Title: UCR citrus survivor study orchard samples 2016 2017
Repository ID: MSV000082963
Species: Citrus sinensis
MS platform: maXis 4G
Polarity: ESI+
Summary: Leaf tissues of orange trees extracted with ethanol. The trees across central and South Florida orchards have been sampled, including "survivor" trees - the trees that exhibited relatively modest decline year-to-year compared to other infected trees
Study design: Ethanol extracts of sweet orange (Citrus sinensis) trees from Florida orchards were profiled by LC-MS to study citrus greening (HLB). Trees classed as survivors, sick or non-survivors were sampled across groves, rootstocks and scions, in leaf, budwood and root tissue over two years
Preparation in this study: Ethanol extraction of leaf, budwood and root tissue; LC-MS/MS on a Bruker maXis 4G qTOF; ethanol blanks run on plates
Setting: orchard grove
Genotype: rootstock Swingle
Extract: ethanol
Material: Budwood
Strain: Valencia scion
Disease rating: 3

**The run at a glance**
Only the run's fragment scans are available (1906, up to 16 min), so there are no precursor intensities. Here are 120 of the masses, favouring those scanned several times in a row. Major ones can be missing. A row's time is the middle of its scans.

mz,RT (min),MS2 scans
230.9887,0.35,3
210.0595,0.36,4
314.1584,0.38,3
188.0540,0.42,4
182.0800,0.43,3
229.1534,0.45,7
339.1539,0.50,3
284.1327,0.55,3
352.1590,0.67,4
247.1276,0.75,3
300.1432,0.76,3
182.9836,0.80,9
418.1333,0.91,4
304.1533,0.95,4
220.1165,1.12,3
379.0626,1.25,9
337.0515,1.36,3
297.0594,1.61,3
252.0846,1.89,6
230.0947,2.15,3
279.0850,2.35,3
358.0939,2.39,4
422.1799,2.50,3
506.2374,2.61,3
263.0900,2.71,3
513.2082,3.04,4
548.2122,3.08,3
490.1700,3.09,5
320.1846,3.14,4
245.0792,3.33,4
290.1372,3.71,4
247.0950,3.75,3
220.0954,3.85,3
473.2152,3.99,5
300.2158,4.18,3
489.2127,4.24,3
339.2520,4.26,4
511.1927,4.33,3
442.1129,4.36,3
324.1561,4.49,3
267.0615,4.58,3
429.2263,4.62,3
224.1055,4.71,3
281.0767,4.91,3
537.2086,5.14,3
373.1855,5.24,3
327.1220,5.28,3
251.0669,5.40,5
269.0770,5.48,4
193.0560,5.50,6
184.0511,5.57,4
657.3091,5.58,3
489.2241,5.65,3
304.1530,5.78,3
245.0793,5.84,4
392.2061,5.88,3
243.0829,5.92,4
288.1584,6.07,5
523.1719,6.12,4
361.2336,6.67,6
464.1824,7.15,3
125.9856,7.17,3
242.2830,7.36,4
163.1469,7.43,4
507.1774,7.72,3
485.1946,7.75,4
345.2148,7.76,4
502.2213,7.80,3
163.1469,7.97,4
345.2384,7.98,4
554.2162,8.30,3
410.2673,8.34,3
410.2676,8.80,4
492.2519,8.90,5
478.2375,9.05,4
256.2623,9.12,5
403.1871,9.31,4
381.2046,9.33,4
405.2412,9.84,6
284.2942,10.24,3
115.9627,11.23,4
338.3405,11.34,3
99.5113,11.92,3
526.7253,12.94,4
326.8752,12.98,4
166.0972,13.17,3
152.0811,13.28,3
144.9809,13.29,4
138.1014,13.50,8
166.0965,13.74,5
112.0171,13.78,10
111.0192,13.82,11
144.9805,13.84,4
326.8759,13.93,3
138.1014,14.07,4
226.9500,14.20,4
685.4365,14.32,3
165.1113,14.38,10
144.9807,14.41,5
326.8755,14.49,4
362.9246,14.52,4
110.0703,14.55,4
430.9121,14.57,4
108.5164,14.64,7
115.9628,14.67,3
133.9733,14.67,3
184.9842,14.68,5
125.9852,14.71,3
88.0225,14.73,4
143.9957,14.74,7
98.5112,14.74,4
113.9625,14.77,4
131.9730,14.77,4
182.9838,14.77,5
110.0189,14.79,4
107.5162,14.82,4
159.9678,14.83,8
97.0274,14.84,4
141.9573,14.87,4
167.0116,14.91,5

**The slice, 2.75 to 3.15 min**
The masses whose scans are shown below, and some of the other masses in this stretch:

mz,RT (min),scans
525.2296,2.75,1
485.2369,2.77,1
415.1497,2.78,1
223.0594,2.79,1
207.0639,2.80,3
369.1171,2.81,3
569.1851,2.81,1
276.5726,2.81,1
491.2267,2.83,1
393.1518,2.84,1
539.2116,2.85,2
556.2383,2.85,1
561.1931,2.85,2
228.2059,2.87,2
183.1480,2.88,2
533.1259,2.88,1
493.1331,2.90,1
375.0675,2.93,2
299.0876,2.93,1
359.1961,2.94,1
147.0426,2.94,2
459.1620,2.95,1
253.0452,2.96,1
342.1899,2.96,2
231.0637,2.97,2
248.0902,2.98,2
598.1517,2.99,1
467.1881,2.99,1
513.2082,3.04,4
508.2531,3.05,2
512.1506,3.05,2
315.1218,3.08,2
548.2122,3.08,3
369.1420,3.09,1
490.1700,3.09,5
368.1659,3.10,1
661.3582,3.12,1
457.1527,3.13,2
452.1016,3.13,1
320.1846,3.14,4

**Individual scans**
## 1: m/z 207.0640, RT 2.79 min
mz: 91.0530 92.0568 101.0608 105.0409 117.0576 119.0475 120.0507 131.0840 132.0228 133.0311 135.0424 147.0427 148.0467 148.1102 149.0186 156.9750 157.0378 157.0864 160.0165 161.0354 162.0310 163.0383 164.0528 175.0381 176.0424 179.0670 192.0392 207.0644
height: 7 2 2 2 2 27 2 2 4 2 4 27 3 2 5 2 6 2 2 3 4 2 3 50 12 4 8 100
Composition C11H11O4+; not identified further.
Peak formulas, by exact mass:
207.0644: precursor
175.0381: C10H7O3+ (loss of CH4O)
163.0383: C9H7O3+ (loss of C2H4O)
147.0427: C9H7O2+ (loss of C2H4O2)
135.0424: C8H7O2+ (loss of C3H4O2)
119.0475: C8H7O+ (loss of C3H4O3)
91.0530: C7H7+

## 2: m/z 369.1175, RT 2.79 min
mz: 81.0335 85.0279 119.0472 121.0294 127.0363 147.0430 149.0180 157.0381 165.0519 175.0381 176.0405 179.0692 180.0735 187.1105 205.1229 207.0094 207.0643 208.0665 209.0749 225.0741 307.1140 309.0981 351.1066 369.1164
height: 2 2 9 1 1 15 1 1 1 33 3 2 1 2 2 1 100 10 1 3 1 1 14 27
Composition C17H21O9+; not identified further. Likely class: Cinnamic acids and derivatives.
Peak formulas, by exact mass:
369.1164: precursor
351.1066: C17H19O8+ (loss of H2O)
207.0643: C11H11O4+
175.0381: C10H7O3+
147.0430: C9H7O2+
119.0472: C8H7O+

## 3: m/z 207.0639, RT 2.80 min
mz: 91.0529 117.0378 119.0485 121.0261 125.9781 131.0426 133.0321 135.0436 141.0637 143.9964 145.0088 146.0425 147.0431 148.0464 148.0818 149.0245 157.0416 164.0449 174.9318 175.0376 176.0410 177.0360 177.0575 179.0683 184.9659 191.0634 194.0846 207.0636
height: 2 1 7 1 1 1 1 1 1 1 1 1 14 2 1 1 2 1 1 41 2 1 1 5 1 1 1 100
Composition C11H11O4+; not identified further. Likely class: Cinnamic acids and derivatives.
Peak formulas, by exact mass:
207.0636: precursor
179.0683: C10H11O3+ (loss of CO)
175.0376: C10H7O3+ (loss of CH4O)
147.0431: C9H7O2+ (loss of C2H4O2)
119.0485: C8H7O+ (loss of C3H4O3)
91.0529: C7H7+

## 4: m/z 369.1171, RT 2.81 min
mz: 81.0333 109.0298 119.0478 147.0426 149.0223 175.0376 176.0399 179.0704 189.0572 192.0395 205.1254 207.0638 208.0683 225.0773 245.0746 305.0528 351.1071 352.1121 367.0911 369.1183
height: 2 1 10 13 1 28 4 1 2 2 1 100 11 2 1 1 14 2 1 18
Composition C17H21O9+; not identified further.
Peak formulas, by exact mass:
369.1183: precursor
351.1071: C17H19O8+ (loss of H2O)
207.0638: C11H11O4+
175.0376: C10H7O3+
147.0426: C9H7O2+
119.0478: C8H7O+

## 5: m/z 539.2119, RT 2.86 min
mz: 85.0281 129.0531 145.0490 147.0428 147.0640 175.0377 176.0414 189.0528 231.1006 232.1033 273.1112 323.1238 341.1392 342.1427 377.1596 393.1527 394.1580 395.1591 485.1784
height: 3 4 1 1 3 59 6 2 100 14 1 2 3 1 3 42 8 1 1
Ion C26H35O12+, likely [M+H]+ of C26H34O12; structure open. Likely class: Coumarins and derivatives.
Structure candidates for C26H34O12 [M+H]+, most likely first:
18% CC(C)=CCc1c(OC2OC(COC3OC(C)C(O)C(O)C3O)C(O)C(O)C2O)ccc2ccc(=O)oc12 (in silico)
82% not listed
Peak formulas, by exact mass:
393.1527: C20H25O8+
231.1006: C14H15O3+
175.0377: C10H7O3+

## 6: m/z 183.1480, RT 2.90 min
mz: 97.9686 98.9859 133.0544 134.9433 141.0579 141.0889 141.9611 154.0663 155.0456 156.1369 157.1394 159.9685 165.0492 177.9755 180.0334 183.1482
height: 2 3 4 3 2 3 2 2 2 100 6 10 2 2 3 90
Ion C10H19N2O+, likely [M+H]+ of C10H18N2O; structure open. This scan alone may not settle the call.
Peak formulas, by exact mass:
183.1482: precursor
156.1369: C9H18NO+ (loss of HCN)

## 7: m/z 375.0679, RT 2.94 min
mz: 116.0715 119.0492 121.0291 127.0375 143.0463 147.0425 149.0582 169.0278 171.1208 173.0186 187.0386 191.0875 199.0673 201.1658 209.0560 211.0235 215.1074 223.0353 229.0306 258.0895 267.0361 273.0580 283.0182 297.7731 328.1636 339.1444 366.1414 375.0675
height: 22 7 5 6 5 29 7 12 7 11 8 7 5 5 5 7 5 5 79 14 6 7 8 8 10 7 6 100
Best ion formula, uncertain: C16H16NaO9+.
Structure candidates for C16H16O9 [M+Na]+, most likely first:
15% COC(=O)CC(C(=O)O)C(OC(=O)C=Cc1ccc(O)cc1)C(=O)O
3% O=C(C=Cc1ccc(O)cc1)OC(=O)C1(O)CC(O)C(O)C(=O)C1O (in silico)
82% not listed
Peak formulas, by exact mass:
375.0675: precursor
283.0182: C13H8NaO6+ (loss of C3H8O3)
211.0235: C9H7O6+
209.0560: C12H10NaO2+
187.0386: C11H7O3+
173.0186: C8H6NaO3+
149.0582: C9H9O2+
147.0425: C9H7O2+
143.0463: C8H8NaO+
127.0375: C6H7O3+
119.0492: C8H7O+

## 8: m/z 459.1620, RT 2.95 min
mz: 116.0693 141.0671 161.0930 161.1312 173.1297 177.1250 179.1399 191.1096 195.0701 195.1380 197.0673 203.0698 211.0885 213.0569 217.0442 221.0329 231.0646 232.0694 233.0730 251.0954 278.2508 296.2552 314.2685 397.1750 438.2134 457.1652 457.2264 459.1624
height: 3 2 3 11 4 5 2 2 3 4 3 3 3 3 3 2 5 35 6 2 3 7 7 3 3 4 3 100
Best ion formula, uncertain: C22H28NaO9+.
Structure candidates for C22H28O9 [M+Na]+, most likely first:
20% COc1cc(C(O)C(CO)Oc2c(OC)cc(C=CCO)cc2OC)cc(OC)c1O
4% COc1cc(CC2CO2)cc(OC)c1OC(C)C(O)c1cc(OC)c(OC)c(O)c1O (in silico)
76% not listed
Peak formulas, by exact mass:
459.1624: precursor
231.0646: C13H11O4+
217.0442: C10H10NaO4+
203.0698: C12H11O3+
195.1380: C12H19O2+
179.1399: C10H20NaO+
161.1312: C12H17+
161.0930: C9H14NaO+

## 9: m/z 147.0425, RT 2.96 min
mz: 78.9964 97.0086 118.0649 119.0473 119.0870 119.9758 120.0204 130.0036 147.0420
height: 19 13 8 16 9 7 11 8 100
Best ion formula, uncertain: C9H7O2+. This scan alone may not settle the call.

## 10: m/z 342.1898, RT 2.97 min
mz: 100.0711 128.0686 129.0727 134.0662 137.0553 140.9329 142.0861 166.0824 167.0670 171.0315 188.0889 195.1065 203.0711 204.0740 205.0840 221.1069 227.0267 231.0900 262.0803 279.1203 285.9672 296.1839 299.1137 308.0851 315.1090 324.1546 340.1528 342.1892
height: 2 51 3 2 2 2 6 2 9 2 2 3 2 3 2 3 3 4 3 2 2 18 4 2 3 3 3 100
Precursor loses CH2O2 to 296.1839. Small ions: 142.0861 C7H12NO2+.

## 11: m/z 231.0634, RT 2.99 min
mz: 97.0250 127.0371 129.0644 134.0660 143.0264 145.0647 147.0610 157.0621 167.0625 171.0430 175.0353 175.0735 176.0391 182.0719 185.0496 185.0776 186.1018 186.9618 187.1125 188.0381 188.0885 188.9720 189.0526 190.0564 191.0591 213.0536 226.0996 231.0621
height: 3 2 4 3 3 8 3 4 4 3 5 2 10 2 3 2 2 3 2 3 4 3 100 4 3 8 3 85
Composition C13H11O4+; not identified further. This scan alone may not settle the call.
Peak formulas, by exact mass:
231.0621: precursor
213.0536: C13H9O3+ (loss of H2O)
189.0526: C11H9O3+ (loss of C2H2O)
145.0647: C10H9O+ (loss of C3H2O3)

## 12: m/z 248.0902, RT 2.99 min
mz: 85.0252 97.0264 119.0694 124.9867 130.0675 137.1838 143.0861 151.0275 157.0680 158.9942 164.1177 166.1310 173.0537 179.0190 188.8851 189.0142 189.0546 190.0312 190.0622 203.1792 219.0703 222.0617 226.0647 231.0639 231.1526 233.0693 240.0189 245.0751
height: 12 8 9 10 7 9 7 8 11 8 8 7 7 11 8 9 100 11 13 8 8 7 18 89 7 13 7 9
Best ion formula, uncertain: C13H14NO4+. Another ion of the same compound would help confirm this.
Peak formulas, by exact mass:
231.0639: C13H11O4+ (loss of NH3)
189.0546: C11H9O3+ (loss of C2H5NO)
97.0264: C5H5O2+

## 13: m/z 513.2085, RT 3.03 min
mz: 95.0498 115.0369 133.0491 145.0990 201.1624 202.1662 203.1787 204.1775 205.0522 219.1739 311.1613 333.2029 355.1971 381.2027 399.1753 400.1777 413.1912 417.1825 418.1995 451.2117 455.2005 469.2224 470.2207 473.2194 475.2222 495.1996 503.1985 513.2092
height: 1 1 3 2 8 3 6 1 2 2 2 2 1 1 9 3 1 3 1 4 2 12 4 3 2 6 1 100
Best ion formula, uncertain: C26H34NaO9+.
Peak formulas, by exact mass:
513.2092: precursor
495.1996: C26H32NaO8+ (loss of H2O)
417.1825: C21H30NaO7+ (loss of C5H4O2)
219.1739: C15H23O+
203.1787: C15H23+
201.1624: C15H21+
133.0491: C5H9O4+
95.0498: C6H7O+

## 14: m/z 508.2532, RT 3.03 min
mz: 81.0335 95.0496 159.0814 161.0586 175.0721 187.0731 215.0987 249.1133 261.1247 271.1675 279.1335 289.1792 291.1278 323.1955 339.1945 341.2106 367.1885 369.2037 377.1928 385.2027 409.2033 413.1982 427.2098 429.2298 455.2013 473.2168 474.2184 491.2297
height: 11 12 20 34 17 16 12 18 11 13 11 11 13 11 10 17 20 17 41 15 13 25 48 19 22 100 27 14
Best ion formula, uncertain: C26H38NO9+.
Peak formulas, by exact mass:
473.2168: C26H33O8+ (loss of H2O + NH3)
455.2013: C26H31O7+ (loss of 2 H2O + NH3)
427.2098: C25H31O6+
377.1928: C21H29O6+
369.2037: C23H29O4+
367.1885: C23H27O4+
341.2106: C22H29O3+
339.1945: C22H27O3+
323.1955: C22H27O2+
289.1792: C18H25O3+
279.1335: C19H19O2+
271.1675: C18H23O2+
261.1247: C19H17O+
187.0731: C12H11O2+
161.0586: C10H9O2+
95.0496: C6H7O+
81.0335: C5H5O+

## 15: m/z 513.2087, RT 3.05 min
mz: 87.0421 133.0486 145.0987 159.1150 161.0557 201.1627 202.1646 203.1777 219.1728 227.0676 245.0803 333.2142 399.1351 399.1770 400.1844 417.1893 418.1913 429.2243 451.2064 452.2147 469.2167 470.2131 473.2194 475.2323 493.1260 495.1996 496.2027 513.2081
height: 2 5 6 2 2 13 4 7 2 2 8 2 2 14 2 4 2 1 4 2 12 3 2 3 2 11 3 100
Best ion formula, uncertain: C26H34NaO9+.
Peak formulas, by exact mass:
513.2081: precursor
495.1996: C26H32NaO8+ (loss of H2O)
469.2167: C25H34NaO7+ (loss of CO2)
451.2064: C25H32NaO6+ (loss of CH2O3)
417.1893: C23H29O7+ (loss of C3H5NaO2)
399.1351: C20H24NaO7+
333.2142: C22H30NaO+
245.0803: C14H13O4+
219.1728: C15H23O+
203.1777: C15H23+
201.1627: C15H21+
161.0557: C8H10NaO2+
159.1150: C12H15+
133.0486: C5H9O4+
87.0421: C4H7O2+

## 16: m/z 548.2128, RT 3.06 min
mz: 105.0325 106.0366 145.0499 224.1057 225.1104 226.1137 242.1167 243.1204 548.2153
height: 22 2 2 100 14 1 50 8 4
Best ion formula, uncertain: C27H34NO11+. This scan alone may not settle the call.
Structure candidates for C27H33NO11 [M+H]+, most likely first:
12% C=Cc1ccc(C=Nc2ccc(OC3OC(CO)C(OC4OC(CO)C(O)C(O)C4O)C(O)C3O)cc2)cc1
88% not listed
Peak formulas, by exact mass:
242.1167: C15H16NO2+
224.1057: C15H14NO+
105.0325: C7H5O+

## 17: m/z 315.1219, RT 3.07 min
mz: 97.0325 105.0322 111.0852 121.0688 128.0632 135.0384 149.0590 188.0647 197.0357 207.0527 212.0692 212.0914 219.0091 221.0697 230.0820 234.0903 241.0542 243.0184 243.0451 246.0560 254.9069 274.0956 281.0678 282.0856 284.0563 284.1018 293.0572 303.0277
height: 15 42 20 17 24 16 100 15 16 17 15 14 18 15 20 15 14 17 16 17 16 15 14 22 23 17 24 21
Best ion formula, uncertain: C18H19O5+. Much of the strong signal is not assigned to this ion.

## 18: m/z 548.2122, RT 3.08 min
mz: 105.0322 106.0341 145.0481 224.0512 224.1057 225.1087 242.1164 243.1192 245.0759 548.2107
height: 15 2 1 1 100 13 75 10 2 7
Best ion formula, uncertain: C27H34NO11+. This scan alone may not settle the call.
Structure candidates for C27H33NO11 [M+H]+, most likely first:
12% C=Cc1ccc(C=Nc2ccc(OC3OC(CO)C(OC4OC(CO)C(O)C(O)C4O)C(O)C3O)cc2)cc1
88% not listed
Peak formulas, by exact mass:
548.2107: precursor
242.1164: C15H16NO2+
224.1057: C15H14NO+
105.0322: C7H5O+

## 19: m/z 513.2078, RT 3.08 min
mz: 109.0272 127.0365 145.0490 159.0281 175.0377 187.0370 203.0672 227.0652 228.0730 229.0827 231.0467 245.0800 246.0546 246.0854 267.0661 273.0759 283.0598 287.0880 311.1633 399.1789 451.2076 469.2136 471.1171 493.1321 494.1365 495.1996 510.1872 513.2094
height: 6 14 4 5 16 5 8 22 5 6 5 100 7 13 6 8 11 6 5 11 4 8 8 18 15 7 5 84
Best ion formula, uncertain: C26H34NaO9+. This scan alone may not settle the call.
Peak formulas, by exact mass:
495.1996: C26H32NaO8+ (loss of H2O)
469.2136: C25H34NaO7+ (loss of CO2)
451.2076: C25H32NaO6+ (loss of CH2O3)
399.1789: C23H27O6+
311.1633: C20H23O3+
283.0598: C16H11O5+
273.0759: C15H13O5+
267.0661: C7H16NaO9+
245.0800: C14H13O4+
227.0652: C12H12NaO3+
187.0370: C11H7O3+
175.0377: C10H7O3+
159.0281: C6H7O5+
145.0490: C6H9O4+
127.0365: C4H8NaO3+
109.0272: C6H5O2+

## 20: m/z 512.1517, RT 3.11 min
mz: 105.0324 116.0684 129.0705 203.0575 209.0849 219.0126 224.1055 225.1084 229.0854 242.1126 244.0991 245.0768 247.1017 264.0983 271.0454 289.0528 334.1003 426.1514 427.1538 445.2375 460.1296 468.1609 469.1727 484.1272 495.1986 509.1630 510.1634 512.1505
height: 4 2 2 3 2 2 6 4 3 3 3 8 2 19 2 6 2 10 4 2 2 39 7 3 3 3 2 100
Ion C24H27NNaO10+, likely [M+Na]+ of C24H27NO10; structure open. This scan alone may not settle the call.
Peak formulas, by exact mass:
512.1505: precursor
468.1609: C23H27NNaO8+ (loss of CO2)
244.0991: C7H18NO8+
242.1126: C13H17NNaO2+
229.0854: C14H13O3+
224.1055: C15H14NO+
219.0126: C7H7O8+
116.0684: C5H10NO2+
105.0324: C7H5O+

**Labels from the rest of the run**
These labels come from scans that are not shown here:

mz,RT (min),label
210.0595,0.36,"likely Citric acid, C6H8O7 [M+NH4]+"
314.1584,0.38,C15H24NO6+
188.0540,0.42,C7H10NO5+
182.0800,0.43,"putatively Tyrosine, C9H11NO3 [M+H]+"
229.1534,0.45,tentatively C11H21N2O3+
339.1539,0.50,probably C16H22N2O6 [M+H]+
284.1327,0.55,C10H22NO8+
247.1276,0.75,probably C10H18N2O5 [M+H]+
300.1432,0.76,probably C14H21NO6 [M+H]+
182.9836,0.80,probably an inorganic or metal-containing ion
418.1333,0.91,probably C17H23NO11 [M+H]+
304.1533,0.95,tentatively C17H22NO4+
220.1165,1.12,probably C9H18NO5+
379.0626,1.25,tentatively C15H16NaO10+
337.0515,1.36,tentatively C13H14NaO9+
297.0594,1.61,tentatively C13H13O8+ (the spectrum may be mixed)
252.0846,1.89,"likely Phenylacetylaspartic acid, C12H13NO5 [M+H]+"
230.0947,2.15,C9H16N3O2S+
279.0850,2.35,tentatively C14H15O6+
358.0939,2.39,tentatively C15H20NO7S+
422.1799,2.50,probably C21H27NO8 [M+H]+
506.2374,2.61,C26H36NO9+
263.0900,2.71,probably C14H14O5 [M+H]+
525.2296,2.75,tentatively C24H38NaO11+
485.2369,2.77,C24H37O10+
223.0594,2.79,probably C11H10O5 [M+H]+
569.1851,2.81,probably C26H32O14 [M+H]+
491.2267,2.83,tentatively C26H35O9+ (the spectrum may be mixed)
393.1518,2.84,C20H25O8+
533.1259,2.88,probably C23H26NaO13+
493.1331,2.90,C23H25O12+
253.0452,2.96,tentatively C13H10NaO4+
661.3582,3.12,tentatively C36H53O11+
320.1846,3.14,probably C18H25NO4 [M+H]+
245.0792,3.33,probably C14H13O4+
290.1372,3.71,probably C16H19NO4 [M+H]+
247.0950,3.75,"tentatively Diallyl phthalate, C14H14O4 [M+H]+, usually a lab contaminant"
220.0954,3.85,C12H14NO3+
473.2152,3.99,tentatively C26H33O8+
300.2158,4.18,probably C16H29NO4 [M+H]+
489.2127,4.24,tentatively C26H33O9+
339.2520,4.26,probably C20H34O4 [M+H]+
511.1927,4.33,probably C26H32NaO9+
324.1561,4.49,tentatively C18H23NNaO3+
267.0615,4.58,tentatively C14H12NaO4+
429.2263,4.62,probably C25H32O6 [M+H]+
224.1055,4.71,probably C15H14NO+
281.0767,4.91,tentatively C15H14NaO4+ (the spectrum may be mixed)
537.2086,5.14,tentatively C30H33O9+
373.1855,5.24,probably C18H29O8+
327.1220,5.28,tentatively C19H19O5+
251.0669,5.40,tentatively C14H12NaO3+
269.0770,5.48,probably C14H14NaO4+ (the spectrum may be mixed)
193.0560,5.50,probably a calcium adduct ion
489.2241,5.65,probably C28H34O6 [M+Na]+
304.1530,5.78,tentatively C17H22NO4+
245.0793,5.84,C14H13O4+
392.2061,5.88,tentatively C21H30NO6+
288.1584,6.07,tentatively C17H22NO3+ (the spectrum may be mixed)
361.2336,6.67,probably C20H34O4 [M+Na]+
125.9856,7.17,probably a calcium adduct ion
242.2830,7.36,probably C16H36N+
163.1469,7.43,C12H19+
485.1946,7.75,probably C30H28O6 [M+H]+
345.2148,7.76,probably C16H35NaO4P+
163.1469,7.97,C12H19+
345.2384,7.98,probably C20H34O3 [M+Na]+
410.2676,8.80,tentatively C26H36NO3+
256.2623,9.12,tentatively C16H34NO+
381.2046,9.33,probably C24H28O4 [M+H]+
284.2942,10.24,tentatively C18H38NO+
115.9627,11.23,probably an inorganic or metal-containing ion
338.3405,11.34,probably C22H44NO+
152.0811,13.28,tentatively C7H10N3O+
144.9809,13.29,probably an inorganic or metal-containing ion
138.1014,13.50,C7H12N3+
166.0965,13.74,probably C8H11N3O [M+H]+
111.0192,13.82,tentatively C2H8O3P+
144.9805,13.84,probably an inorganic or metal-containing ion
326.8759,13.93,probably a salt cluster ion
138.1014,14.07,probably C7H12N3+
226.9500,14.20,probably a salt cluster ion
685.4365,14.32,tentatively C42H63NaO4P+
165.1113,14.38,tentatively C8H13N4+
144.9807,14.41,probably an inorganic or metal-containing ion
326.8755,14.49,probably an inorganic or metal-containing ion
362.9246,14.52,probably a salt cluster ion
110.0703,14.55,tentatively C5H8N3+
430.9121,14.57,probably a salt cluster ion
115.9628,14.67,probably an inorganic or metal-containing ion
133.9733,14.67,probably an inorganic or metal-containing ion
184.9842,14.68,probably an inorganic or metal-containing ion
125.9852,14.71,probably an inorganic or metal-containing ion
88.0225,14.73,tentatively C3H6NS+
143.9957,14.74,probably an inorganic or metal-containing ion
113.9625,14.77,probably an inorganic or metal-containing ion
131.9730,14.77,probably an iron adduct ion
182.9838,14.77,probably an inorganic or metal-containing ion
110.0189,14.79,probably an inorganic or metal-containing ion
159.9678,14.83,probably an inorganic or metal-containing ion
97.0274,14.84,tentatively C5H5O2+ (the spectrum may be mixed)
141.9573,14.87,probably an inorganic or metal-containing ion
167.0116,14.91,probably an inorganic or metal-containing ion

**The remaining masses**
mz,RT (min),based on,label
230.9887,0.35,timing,probably [M+K]+ of the molecule that gives 210.0595 (likely Citric acid)
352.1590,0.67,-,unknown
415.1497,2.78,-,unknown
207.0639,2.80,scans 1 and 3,C11H11O4+
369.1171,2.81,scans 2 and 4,C17H21O9+
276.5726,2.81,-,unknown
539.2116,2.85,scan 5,probably C26H34O12 [M+H]+
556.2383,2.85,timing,probably [M+NH4]+ of the molecule that gives 539.2116 (C26H34O12)
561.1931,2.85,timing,probably [M+Na]+ of the molecule that gives 539.2116 (C26H34O12)
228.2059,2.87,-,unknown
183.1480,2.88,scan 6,probably C10H18N2O [M+H]+
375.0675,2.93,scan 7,tentatively C16H16NaO9+
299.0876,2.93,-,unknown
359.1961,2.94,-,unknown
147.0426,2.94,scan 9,tentatively C9H7O2+
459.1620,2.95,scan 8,tentatively C22H28NaO9+
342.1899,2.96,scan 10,unknown
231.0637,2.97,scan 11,probably C13H11O4+
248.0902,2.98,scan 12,tentatively C13H14NO4+
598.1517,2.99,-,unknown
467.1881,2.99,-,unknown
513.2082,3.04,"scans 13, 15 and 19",tentatively C26H34NaO9+
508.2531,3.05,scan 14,tentatively C26H38NO9+
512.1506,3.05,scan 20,probably C24H27NO10 [M+Na]+
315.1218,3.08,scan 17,tentatively C18H19O5+ (the spectrum may be mixed)
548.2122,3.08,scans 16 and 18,tentatively C27H34NO11+
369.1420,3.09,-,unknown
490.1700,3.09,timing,probably [M+H]+ of the molecule that gives 512.1506 (C24H27NO10)
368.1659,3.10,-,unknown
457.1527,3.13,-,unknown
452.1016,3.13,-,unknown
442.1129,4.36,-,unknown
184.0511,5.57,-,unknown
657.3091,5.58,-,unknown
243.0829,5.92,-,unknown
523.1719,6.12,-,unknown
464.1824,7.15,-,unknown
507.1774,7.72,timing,probably [M+Na]+ of the molecule that gives 485.1946 (C30H28O6)
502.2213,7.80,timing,probably [M+NH4]+ of the molecule that gives 485.1946 (C30H28O6)
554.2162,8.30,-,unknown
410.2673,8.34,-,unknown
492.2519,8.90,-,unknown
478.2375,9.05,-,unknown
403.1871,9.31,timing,probably [M+Na]+ of the molecule that gives 381.2046 (C24H28O4)
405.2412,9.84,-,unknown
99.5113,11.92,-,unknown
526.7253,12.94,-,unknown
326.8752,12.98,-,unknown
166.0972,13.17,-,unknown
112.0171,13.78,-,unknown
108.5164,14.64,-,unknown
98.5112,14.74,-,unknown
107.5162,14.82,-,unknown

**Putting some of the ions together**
- At 0.36 min, 2 masses probably come from one molecule, likely Citric acid (C6H8O7): 210.0595 [M+NH4]+ and 230.9887 [M+K]+.
- At 2.85 min, 3 masses probably come from one molecule, C26H34O12: 539.2116 [M+H]+, 561.1931 [M+Na]+ and 556.2383 [M+NH4]+.
- At 3.05 min, 2 masses probably come from one molecule, C24H27NO10: 512.1506 [M+Na]+ and 490.1700 [M+H]+.
- At 7.75 min, 3 masses probably come from one molecule, C30H28O6: 485.1946 [M+H]+, 507.1774 [M+Na]+ and 502.2213 [M+NH4]+.
- At 9.33 min, 2 masses probably come from one molecule, C24H28O4: 381.2046 [M+H]+ and 403.1871 [M+Na]+.